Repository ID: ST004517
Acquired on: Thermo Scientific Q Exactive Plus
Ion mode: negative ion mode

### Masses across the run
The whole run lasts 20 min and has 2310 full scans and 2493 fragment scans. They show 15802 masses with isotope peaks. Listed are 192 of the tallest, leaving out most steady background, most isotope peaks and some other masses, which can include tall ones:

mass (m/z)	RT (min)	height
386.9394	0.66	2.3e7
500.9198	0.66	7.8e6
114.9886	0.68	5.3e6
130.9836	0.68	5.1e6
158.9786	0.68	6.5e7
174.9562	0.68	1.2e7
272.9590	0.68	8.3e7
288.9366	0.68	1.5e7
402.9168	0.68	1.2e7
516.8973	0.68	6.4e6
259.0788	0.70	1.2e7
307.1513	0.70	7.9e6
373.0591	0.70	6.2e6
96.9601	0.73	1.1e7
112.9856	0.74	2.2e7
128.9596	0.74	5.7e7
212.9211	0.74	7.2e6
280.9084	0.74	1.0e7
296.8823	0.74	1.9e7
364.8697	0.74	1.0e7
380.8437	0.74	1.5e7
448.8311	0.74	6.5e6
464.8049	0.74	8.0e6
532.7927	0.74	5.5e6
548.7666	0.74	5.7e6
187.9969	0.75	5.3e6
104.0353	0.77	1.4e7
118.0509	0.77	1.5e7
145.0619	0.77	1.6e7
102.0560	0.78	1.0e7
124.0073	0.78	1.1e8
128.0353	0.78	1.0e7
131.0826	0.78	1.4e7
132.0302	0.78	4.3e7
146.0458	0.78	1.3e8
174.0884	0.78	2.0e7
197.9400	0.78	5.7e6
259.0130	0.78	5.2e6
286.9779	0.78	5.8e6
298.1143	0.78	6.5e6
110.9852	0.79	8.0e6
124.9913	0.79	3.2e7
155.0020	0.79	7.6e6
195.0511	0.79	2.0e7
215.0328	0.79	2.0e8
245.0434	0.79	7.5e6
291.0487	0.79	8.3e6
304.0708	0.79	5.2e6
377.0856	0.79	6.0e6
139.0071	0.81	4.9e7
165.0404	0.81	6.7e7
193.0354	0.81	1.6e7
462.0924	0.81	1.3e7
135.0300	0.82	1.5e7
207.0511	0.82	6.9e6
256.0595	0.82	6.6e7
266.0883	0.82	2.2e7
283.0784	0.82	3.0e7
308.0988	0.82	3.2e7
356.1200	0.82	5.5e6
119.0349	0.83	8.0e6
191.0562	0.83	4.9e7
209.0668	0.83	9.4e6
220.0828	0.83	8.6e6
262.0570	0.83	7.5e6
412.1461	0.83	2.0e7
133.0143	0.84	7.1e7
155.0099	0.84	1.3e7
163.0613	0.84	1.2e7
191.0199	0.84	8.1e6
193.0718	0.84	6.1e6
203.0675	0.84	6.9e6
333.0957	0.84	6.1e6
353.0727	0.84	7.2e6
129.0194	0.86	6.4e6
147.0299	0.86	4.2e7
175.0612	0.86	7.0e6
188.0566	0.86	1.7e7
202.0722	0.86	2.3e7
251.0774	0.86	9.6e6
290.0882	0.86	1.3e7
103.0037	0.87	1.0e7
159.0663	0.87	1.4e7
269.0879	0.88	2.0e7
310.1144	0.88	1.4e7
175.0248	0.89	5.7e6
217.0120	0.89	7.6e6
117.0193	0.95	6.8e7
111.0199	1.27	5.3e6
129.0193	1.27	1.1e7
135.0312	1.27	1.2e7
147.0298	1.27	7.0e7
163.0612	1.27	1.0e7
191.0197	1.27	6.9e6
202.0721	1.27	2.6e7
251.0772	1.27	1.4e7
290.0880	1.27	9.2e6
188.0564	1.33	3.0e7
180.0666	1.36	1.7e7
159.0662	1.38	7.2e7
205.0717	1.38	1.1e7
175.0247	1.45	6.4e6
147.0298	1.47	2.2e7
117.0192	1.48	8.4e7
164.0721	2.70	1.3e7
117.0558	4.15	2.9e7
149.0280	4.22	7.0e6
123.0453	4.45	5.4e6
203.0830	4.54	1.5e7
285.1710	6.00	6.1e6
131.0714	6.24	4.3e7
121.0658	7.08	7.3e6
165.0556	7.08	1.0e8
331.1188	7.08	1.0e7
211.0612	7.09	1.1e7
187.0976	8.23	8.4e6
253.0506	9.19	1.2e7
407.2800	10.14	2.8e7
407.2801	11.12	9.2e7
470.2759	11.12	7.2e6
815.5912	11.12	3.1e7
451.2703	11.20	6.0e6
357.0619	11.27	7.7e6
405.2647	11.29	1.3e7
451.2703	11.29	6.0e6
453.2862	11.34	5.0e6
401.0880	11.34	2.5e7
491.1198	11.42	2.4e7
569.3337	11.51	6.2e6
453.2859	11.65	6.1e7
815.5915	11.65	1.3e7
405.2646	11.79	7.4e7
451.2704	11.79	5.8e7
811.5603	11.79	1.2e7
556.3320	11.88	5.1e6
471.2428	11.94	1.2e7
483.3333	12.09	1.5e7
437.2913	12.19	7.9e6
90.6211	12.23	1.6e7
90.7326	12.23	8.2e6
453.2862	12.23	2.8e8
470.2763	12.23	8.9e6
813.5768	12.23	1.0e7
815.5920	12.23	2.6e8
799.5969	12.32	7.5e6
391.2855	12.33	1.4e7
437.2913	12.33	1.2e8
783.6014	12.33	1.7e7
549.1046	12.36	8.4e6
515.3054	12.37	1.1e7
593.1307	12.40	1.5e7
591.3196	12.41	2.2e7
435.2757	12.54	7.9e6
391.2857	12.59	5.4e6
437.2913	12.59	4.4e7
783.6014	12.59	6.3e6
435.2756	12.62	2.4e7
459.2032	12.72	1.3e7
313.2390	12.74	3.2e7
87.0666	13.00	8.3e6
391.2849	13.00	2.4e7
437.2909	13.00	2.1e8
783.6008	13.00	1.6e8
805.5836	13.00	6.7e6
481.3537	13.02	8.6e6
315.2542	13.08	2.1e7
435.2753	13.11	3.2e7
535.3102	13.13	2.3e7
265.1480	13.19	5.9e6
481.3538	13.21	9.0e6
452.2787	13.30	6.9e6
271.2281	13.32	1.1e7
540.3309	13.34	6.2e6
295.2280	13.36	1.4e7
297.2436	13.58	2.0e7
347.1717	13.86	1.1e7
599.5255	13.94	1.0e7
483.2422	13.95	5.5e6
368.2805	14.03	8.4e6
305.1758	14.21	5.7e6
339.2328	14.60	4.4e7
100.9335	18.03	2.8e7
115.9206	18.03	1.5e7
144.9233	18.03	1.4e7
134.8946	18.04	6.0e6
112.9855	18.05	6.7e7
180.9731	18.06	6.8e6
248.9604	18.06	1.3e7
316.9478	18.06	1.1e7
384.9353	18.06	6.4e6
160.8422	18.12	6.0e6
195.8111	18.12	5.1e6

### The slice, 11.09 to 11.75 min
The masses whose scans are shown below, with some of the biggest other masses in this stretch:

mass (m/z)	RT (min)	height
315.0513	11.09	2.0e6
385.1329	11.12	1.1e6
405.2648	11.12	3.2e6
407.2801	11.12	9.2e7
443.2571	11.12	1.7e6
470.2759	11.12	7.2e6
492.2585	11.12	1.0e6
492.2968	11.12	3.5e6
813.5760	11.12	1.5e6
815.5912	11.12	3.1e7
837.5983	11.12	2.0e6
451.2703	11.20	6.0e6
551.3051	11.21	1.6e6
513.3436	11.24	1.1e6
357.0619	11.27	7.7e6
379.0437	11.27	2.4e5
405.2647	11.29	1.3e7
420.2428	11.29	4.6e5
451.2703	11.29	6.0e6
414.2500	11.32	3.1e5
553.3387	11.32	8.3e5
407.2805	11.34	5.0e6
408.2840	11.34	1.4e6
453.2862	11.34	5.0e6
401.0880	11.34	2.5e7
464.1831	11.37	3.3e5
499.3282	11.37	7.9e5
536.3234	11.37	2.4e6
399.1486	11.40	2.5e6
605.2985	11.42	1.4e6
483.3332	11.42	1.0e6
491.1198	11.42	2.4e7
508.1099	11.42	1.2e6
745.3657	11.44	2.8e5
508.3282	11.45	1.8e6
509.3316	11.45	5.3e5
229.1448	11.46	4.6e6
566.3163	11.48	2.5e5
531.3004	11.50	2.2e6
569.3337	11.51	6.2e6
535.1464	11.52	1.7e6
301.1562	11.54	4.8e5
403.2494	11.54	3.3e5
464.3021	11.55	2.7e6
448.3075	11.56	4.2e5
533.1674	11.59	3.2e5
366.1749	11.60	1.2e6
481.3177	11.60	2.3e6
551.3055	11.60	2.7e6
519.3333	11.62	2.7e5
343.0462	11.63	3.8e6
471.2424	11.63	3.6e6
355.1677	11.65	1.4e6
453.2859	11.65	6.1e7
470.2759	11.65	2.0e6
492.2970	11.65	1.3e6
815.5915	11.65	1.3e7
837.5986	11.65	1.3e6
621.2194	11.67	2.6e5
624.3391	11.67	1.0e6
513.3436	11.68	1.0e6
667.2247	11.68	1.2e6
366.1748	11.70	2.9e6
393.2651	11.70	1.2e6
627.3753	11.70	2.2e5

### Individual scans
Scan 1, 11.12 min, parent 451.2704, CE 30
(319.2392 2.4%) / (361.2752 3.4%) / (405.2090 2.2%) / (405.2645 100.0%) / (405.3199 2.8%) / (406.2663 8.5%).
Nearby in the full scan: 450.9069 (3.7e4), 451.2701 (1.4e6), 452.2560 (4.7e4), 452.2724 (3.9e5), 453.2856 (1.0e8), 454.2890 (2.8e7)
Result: Composition C25H39O7-; not identified further. A better scan would help confirm this. Estimated probability 0.95.
Annotated peaks:
  m/z 405.2645 C24H37O5- loss of CH2O2

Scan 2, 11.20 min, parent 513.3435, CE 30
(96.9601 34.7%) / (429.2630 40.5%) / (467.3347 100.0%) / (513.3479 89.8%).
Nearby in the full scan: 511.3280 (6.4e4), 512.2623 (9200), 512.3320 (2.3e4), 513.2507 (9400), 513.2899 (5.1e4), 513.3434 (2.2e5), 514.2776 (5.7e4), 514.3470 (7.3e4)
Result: Tentative composition C28H49O8-.

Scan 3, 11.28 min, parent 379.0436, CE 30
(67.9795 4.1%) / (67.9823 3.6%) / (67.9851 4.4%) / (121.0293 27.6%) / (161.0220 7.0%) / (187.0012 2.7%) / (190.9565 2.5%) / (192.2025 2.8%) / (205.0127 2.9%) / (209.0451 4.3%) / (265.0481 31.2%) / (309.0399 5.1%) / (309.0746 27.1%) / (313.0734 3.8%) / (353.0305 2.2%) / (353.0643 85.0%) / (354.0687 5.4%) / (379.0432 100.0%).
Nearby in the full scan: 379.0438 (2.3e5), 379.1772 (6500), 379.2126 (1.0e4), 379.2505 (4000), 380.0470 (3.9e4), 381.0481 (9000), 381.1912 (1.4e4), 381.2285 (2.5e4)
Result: Composition C18H12NaO8-; not identified further. This ion alone may not settle the call.

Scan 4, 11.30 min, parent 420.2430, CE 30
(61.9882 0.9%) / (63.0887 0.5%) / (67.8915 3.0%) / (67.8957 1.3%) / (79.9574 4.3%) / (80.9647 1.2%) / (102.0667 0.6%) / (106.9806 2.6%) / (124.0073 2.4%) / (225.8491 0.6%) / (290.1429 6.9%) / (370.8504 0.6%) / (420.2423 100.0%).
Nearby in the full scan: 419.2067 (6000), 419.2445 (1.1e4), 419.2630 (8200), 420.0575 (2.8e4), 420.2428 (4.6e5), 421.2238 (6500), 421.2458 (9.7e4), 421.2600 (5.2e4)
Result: Composition C20H38NO6S-; not identified further. Estimated probability 0.98. Class: Fatty Acyls.
Annotated peaks:
  m/z 80.9647 HO3S-
  m/z 106.9806 C2H3O3S-
  m/z 124.0073 C2H6NO3S-
  m/z 290.1429 C13H24NO4S- loss of C7H14O2
  m/z 420.2423 C20H38NO6S- precursor

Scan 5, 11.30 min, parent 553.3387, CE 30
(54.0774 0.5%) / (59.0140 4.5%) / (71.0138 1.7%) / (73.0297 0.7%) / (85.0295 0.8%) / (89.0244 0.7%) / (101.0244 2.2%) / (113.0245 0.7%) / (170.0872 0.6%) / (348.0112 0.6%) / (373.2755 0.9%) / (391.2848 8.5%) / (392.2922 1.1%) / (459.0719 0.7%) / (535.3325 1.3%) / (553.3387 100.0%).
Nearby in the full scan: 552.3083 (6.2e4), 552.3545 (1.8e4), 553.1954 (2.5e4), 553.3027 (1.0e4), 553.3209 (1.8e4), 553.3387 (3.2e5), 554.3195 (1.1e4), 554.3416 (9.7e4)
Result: [M-H]- of C30H50O9; a weak lead is CC(CCC(=O)O)C1CCC2C3CCC4CC(OC5OC(CO)C(O)C(O)C5O)CCC4(C)C3CC(O)C12C or something close to it. Estimated probability 0.51. Class: Steroids and steroid derivatives.
Annotated peaks:
  m/z 59.0140 C2H3O2-
  m/z 71.0138 C3H3O2-
  m/z 73.0297 C3H5O2-
  m/z 85.0295 C4H5O2-
  m/z 89.0244 C3H5O3-
  m/z 101.0244 C4H5O3-
  m/z 113.0245 C5H5O3-
  m/z 373.2755 C24H37O3- loss of C6H12O6
  m/z 391.2848 C24H39O4- loss of C6H10O5
  m/z 392.2922 C24H40O4-•
  m/z 553.3387 C30H49O9- precursor
Possible structures for C30H50O9 [M-H]- (probability):
  CC(CCC(=O)O)C1CCC2C3CCC4CC(OC5OC(CO)C(O)C(O)C5O)CCC4(C)C3CC(O)C12C: 0.13
  CC(CCC(=O)O)C1CCC2C3CC(OC4OC(CO)C(O)C(O)C4O)C4CC(O)CCC4(C)C3CCC12C: 0.13
  chenodeoxycholic acid-3-O-glucoside, CC(CCC(=O)O)C1CCC2C3C(O)CC4CC(OC5OC(CO)C(O)C(O)C5O)CCC4(C)C3CCC12C: 0.09
  none of these: 0.65

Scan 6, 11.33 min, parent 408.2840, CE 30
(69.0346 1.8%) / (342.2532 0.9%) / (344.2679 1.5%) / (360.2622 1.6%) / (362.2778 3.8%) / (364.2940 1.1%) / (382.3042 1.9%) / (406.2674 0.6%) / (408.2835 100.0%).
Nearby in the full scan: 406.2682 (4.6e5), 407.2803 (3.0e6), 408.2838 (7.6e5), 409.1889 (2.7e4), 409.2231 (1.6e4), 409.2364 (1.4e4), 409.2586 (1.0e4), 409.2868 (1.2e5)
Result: Composition C24H39O5-; not identified further. The selected precursor is its M+1 isotope peak.

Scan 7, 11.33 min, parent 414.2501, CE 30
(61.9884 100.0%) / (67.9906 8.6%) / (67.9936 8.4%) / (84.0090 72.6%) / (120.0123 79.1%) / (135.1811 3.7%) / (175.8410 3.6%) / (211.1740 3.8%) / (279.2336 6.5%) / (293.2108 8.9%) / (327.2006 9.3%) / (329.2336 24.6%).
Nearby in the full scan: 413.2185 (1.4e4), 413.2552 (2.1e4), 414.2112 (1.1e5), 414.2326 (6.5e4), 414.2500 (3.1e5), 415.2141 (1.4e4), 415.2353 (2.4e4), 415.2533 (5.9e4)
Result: Tentative composition C21H36NO7-. Estimated probability 0.53.
Annotated peaks:
  m/z 84.0090 C3H2NO2-
  m/z 279.2336 C18H31O2- loss of C3H5NO5
  m/z 329.2336 C18H33O5- loss of C3H3NO2

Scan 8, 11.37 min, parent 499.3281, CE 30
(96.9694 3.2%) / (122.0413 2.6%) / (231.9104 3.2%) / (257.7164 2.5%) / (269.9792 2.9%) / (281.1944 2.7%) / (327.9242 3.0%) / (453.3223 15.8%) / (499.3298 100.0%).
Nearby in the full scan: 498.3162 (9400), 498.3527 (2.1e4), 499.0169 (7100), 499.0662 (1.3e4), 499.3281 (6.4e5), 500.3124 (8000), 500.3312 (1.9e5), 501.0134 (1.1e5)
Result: Tentative composition C27H47O8-.

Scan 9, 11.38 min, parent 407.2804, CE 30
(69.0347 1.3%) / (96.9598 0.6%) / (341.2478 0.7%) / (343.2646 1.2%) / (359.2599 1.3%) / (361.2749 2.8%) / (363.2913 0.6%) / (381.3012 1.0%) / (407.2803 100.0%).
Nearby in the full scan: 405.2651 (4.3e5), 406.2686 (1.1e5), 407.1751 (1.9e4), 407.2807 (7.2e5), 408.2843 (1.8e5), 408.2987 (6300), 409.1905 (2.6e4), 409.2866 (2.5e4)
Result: Composition C24H39O5-; not identified further. Estimated probability 1.00. Class: Steroids and steroid derivatives.
Annotated peaks:
  m/z 69.0347 C4H5O-
  m/z 341.2478 C23H33O2-
  m/z 343.2646 C23H35O2- loss of CH2O2 + H2O
  m/z 359.2599 C23H35O3- loss of CH4O2
  m/z 361.2749 C23H37O3- loss of CH2O2
  m/z 363.2913 C23H39O3- loss of CO2
  m/z 407.2803 C24H39O5- precursor

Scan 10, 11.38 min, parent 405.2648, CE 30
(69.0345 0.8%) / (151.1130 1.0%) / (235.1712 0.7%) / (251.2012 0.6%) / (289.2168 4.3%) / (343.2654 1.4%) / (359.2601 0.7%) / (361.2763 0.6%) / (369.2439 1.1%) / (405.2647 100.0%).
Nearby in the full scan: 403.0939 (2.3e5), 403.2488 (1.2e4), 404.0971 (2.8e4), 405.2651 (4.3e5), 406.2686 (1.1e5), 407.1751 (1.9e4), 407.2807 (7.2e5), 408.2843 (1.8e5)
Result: Composition C24H37O5-; not identified further. Estimated probability 0.97.
Annotated peaks:
  m/z 69.0345 C4H5O-
  m/z 151.1130 C10H15O-
  m/z 235.1712 C15H23O2- loss of C9H14O3
  m/z 251.2012 C16H27O2- loss of C8H10O3
  m/z 289.2168 C19H29O2- loss of C5H8O3
  m/z 343.2654 C23H35O2- loss of CH2O3
  m/z 359.2601 C23H35O3- loss of CH2O2
  m/z 369.2439 C24H33O3- loss of 2 H2O
  m/z 405.2647 C24H37O5- precursor

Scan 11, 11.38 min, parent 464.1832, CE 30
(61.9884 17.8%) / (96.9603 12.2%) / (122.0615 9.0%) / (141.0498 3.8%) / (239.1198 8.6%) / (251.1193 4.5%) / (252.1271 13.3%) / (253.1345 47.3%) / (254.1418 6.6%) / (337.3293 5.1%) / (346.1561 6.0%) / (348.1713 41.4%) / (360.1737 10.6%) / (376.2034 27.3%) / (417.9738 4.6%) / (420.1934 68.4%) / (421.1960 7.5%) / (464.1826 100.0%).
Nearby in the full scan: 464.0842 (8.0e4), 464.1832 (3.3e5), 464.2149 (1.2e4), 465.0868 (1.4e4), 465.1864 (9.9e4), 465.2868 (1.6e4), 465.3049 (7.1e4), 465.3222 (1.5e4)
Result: Composition C25H26N3O6-; not identified further. Estimated probability 0.99.
Annotated peaks:
  m/z 122.0615 C7H8NO-
  m/z 239.1198 C15H15N2O-
  m/z 251.1193 C16H15N2O-
  m/z 252.1271 C16H16N2O-•
  m/z 253.1345 C16H17N2O-
  m/z 346.1561 C21H20N3O2- loss of C4H6O4
  m/z 348.1713 C21H22N3O2- loss of C4H4O4
  m/z 360.1737 C24H24O3-•
  m/z 376.2034 C23H26N3O2- loss of C2O4
  m/z 420.1934 C24H26N3O4- loss of CO2
  m/z 464.1826 C25H26N3O6- precursor

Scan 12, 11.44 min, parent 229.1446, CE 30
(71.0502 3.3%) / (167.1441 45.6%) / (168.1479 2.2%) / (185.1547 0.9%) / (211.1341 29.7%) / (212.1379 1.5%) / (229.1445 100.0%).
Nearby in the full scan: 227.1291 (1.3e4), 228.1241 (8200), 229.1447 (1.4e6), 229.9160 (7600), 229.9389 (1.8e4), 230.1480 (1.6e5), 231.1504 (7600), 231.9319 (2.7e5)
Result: Composition C12H21O4-; not identified further. Estimated probability 1.00.
Annotated peaks:
  m/z 71.0502 C4H7O- loss of C8H14O3
  m/z 167.1441 C11H19O- loss of CH2O3
  m/z 211.1341 C12H19O3- loss of H2O
  m/z 229.1445 C12H21O4- precursor

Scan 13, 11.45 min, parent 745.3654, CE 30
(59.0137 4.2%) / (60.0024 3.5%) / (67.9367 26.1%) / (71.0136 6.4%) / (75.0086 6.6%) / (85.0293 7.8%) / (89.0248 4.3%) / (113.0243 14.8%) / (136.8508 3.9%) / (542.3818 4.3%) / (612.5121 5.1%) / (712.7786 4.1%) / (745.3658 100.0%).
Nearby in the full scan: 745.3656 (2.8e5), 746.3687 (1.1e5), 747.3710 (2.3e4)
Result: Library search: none. No confident formula.

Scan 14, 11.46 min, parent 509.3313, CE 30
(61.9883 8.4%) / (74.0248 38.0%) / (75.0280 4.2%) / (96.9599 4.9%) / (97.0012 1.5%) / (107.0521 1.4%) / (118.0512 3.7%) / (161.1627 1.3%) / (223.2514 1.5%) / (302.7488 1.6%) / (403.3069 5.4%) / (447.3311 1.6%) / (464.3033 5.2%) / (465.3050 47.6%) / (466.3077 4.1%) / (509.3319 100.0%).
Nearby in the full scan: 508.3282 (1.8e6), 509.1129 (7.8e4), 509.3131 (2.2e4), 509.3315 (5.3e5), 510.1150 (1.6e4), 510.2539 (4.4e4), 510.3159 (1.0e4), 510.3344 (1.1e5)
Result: Composition C28H46NO7-; not identified further. The selected precursor is its M+1 isotope peak. Estimated probability 0.96.

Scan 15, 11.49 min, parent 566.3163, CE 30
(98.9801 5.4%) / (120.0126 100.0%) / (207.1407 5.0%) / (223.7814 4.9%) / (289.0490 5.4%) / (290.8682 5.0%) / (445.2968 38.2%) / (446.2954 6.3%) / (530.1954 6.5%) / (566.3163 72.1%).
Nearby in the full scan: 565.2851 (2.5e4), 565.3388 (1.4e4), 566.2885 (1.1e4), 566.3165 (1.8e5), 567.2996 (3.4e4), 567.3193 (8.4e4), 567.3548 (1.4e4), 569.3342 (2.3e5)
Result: Tentative composition C30H48NO7S-. Estimated probability 0.51.
Annotated peaks:
  m/z 120.0126 C3H6NO2S-
  m/z 445.2968 C27H41O5- loss of C3H7NO2S
  m/z 446.2954 C23H44NO5S- loss of C7H4O2
  m/z 566.3163 C30H48NO7S- precursor

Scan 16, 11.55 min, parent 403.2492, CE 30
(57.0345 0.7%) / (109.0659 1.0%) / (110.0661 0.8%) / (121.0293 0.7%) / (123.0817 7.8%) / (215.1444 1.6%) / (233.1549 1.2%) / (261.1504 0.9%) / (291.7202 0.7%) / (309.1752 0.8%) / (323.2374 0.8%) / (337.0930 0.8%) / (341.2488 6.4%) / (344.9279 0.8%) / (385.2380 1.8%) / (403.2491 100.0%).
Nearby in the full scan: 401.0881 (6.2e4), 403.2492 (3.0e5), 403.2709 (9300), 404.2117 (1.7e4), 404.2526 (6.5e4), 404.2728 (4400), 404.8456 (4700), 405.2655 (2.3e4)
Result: Likely formula C24H36O5 ([M-H]-, ion C24H35O5-). Estimated probability 0.97.
Annotated peaks:
  m/z 57.0345 C3H5O-
  m/z 109.0659 C7H9O-
  m/z 121.0293 C7H5O2-
  m/z 123.0817 C8H11O-
  m/z 215.1444 C15H19O- loss of C9H16O4
  m/z 233.1549 C15H21O2- loss of C9H14O3
  m/z 261.1504 C16H21O3- loss of C8H14O2
  m/z 323.2374 C23H31O- loss of CH4O4
  m/z 341.2488 C23H33O2- loss of CH2O3
  m/z 385.2380 C24H33O4- loss of H2O
  m/z 403.2491 C24H35O5- precursor
Possible structures for C24H36O5 [M-H]- (probability):
  7alpha,12alpha-dihydroxy-3-oxochol-4-en-24-oate, CC(CCC(=O)O)C1CCC2C3C(O)CC4=CC(=O)CCC4(C)C3CC(O)C12C: 0.37
  CC(CCC(=O)O)C1CCC2C3C(O)CC4=CC(=O)CCC4(C)C3(O)CCC12C: 0.06
  CCCC(C(=O)O)C1CCC2C3C(O)CC4=CC(=O)CCC4(C)C3CC(O)C12C: 0.04
  none of these: 0.53

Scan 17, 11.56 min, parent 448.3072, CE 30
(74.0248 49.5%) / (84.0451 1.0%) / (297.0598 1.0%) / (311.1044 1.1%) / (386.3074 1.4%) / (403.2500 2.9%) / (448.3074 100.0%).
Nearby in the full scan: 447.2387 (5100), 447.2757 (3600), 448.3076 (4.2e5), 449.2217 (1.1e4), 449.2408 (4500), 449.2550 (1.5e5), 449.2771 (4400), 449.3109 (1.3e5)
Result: Likely formula C26H43NO5 ([M-H]-, ion C26H42NO5-). Estimated probability 0.98.
Annotated peaks:
  m/z 74.0248 C2H4NO2-
  m/z 403.2500 C24H35O5- loss of C2H7N
  m/z 448.3074 C26H42NO5- precursor
Possible structures for C26H43NO5 [M-H]- (probability):
  Glycohyodeoxycholic acid, CC(CCC(=O)NCC(=O)O)C1CCC2C3CC(O)C4CC(O)CCC4(C)C3CCC12C: 0.15
  glycodeoxycholic acid, CC(CCC(=O)NCC(=O)O)C1CCC2C3CCC4CC(O)CCC4(C)C3CC(O)C12C: 0.13
  Glycoursodeoxycholic acid, CC(CCC(=O)NCC(=O)O)C1CCC2C3C(O)CC4CC(O)CCC4(C)C3CCC12C: 0.08
  none of these: 0.64

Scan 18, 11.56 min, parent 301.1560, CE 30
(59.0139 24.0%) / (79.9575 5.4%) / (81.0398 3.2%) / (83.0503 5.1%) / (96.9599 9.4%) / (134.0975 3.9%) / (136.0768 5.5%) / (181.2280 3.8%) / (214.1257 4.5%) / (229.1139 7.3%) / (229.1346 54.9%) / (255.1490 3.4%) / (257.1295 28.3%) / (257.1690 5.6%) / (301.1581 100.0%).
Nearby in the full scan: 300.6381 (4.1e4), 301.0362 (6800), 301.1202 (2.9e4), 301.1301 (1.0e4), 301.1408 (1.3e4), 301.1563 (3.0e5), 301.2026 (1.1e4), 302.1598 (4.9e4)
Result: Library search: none. Candidate ion formulas, none certain: C17H21N2O3-, score 0.95. Under C17H21N2O3-: fragments: 257.1295 C15H17N2O2-, 229.1346 C14H17N2O-, 136.0768 C8H10NO-, 134.0975 C9H12N-, 83.0503 C5H7O-, 59.0139 C2H3O2-.

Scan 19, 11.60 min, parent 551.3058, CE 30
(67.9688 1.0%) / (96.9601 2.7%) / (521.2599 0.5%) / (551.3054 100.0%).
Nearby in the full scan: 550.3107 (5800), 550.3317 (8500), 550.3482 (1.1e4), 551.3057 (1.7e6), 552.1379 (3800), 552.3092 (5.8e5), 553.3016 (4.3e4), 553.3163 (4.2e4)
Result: Tentative composition C30H47O7S-. Estimated probability 0.61.
Annotated peaks:
  m/z 96.9601 HO4S-
  m/z 551.3054 C30H47O7S- precursor
Possible structures for C30H48O7S [M-H]- (probability):
  CC1(C)CCC2(C(=O)O)C(O)CC3(C)C(=CCC4C5(C)CCC(OS(=O)(=O)O)C(C)(C)C5CCC43C)C2C1: 0.37
  capisterone B, CC(C)CC(=O)CC(C)C1CCC2(C)C3CCC4C(CO)(COS(=O)(=O)O)C(=O)CCC45CC35CCC12C: 0.05
  Triterpenoid, CC1(C)CCC2(C(=O)O)CCC3(C)C(=CCC4C5(C)CCC(O)C(C)(COS(=O)(=O)O)C5CCC43C)C2C1: 0.04
  none of these: 0.54

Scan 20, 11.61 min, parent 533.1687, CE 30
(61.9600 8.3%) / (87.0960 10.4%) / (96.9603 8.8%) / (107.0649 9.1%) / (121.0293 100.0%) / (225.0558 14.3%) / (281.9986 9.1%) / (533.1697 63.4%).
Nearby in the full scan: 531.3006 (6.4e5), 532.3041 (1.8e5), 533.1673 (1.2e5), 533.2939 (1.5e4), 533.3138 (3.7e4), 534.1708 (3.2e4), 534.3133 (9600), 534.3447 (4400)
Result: Composition C26H29O12-; not identified further. A better scan would help confirm this. Estimated probability 0.95.
Annotated peaks:
  m/z 121.0293 C7H5O2-
  m/z 225.0558 C14H9O3-
  m/z 533.1697 C26H29O12- precursor

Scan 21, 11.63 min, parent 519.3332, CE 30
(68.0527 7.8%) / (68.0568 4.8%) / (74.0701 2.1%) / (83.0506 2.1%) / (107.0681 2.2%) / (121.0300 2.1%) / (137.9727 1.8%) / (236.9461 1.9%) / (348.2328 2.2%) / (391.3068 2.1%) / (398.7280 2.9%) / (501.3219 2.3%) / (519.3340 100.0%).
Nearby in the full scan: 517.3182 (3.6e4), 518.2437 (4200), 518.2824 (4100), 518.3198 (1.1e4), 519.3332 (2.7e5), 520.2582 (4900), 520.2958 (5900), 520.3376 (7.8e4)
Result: Tentative composition C30H47O7-.

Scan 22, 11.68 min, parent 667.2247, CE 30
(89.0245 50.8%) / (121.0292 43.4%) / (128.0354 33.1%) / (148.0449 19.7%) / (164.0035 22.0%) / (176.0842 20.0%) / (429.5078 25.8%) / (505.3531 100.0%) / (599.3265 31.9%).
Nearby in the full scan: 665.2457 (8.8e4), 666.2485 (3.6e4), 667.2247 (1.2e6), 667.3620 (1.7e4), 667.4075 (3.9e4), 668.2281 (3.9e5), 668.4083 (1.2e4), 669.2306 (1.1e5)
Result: Tentative composition C31H39O16-. Much of the strong signal is not assigned to this ion.

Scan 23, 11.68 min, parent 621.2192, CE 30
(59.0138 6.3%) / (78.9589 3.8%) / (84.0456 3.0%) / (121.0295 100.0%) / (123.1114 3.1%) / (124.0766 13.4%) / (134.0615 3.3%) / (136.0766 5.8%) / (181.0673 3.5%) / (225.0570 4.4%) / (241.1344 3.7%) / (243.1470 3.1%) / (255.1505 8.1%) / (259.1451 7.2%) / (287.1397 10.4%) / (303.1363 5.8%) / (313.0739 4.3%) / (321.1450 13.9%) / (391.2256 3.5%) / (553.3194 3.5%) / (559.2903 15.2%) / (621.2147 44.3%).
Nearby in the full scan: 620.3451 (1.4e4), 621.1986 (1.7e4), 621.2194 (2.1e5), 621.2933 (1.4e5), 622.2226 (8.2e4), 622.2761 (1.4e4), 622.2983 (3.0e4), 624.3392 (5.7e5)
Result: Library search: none. No confident formula.

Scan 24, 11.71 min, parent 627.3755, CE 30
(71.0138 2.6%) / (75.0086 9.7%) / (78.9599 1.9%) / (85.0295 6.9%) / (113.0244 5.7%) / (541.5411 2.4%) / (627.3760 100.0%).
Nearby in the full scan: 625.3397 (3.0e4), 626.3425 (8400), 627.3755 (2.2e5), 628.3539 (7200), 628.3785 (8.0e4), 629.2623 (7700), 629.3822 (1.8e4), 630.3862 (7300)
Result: Likely formula C33H56O11 ([M-H]-, ion C33H55O11-). Estimated probability 0.87. Class: Steroids and steroid derivatives.
Annotated peaks:
  m/z 71.0138 C3H3O2-
  m/z 75.0086 C2H3O3-
  m/z 85.0295 C4H5O2-
  m/z 113.0244 C5H5O3-
  m/z 627.3760 C33H55O11- precursor

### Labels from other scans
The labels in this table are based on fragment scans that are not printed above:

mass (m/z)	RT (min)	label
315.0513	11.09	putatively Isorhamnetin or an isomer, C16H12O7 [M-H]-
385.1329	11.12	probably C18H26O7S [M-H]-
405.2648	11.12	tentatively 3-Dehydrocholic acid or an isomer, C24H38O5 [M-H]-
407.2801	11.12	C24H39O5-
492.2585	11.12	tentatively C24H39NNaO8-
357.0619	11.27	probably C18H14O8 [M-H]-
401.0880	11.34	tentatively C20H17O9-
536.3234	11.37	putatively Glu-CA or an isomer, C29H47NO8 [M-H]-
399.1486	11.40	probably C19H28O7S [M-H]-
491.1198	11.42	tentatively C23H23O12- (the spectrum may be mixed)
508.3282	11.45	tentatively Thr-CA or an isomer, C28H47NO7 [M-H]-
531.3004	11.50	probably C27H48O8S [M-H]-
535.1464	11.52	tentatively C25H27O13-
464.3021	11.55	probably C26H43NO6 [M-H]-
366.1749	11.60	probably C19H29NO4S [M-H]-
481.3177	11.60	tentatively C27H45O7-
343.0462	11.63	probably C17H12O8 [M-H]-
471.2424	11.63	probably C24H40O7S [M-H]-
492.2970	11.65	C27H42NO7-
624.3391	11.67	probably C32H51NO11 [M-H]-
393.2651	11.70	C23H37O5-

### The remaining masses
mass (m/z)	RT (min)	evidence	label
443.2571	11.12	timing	probably [M+Cl]- of the molecule that gives 407.2801 (C24H40O5)
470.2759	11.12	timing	probably [M+NO3]- of the molecule that gives 407.2801 (C24H40O5)
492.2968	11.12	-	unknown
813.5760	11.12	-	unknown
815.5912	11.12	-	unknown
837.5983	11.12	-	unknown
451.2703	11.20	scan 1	probably C25H39O7-
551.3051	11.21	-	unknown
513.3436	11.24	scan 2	tentatively C28H49O8-
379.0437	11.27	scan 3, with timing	probably [M+Na-2H]- of the molecule that gives 357.0619 (C18H14O8)
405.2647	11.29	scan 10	C24H37O5-
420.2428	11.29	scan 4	C20H38NO6S-
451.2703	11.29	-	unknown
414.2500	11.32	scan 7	tentatively C21H36NO7-
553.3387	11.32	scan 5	tentatively CC(CCC(=O)O)C1CCC2C3CCC4CC(OC5OC(CO)C(O)C(O)C5O)CCC4(C)C3CC(O)C12C or an isomer, C30H50O9 [M-H]-
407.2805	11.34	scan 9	C24H39O5-
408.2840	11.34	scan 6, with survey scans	probably an isotope peak of 407.2805
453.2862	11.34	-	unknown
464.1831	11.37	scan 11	C25H26N3O6-
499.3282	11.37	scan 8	tentatively C27H47O8-
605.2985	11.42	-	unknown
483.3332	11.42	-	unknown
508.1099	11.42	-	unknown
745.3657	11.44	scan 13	unknown
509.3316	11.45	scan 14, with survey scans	probably an isotope peak of 508.3282
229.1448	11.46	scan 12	C12H21O4-
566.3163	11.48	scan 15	tentatively C30H48NO7S-
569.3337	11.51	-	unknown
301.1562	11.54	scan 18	unknown
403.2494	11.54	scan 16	probably C24H36O5 [M-H]-
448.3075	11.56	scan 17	probably C26H43NO5 [M-H]-
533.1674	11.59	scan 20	probably C26H29O12-
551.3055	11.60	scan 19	tentatively C30H47O7S-
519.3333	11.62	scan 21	tentatively C30H47O7-
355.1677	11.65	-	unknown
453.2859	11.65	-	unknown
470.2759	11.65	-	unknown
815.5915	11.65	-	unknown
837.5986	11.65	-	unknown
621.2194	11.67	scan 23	unknown
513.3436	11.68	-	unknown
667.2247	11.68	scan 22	tentatively C31H39O16- (the spectrum may be mixed)
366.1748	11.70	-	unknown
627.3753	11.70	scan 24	probably C33H56O11 [M-H]-

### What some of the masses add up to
- At 11.12 min, 3 masses probably come from one molecule, C24H40O5: 407.2801 [M-H]-, 443.2571 [M+Cl]- and 470.2759 [M+NO3]-.
- At 11.27 min, 2 masses probably come from one molecule, C18H14O8: 357.0619 [M-H]- and 379.0437 [M+Na-2H]-.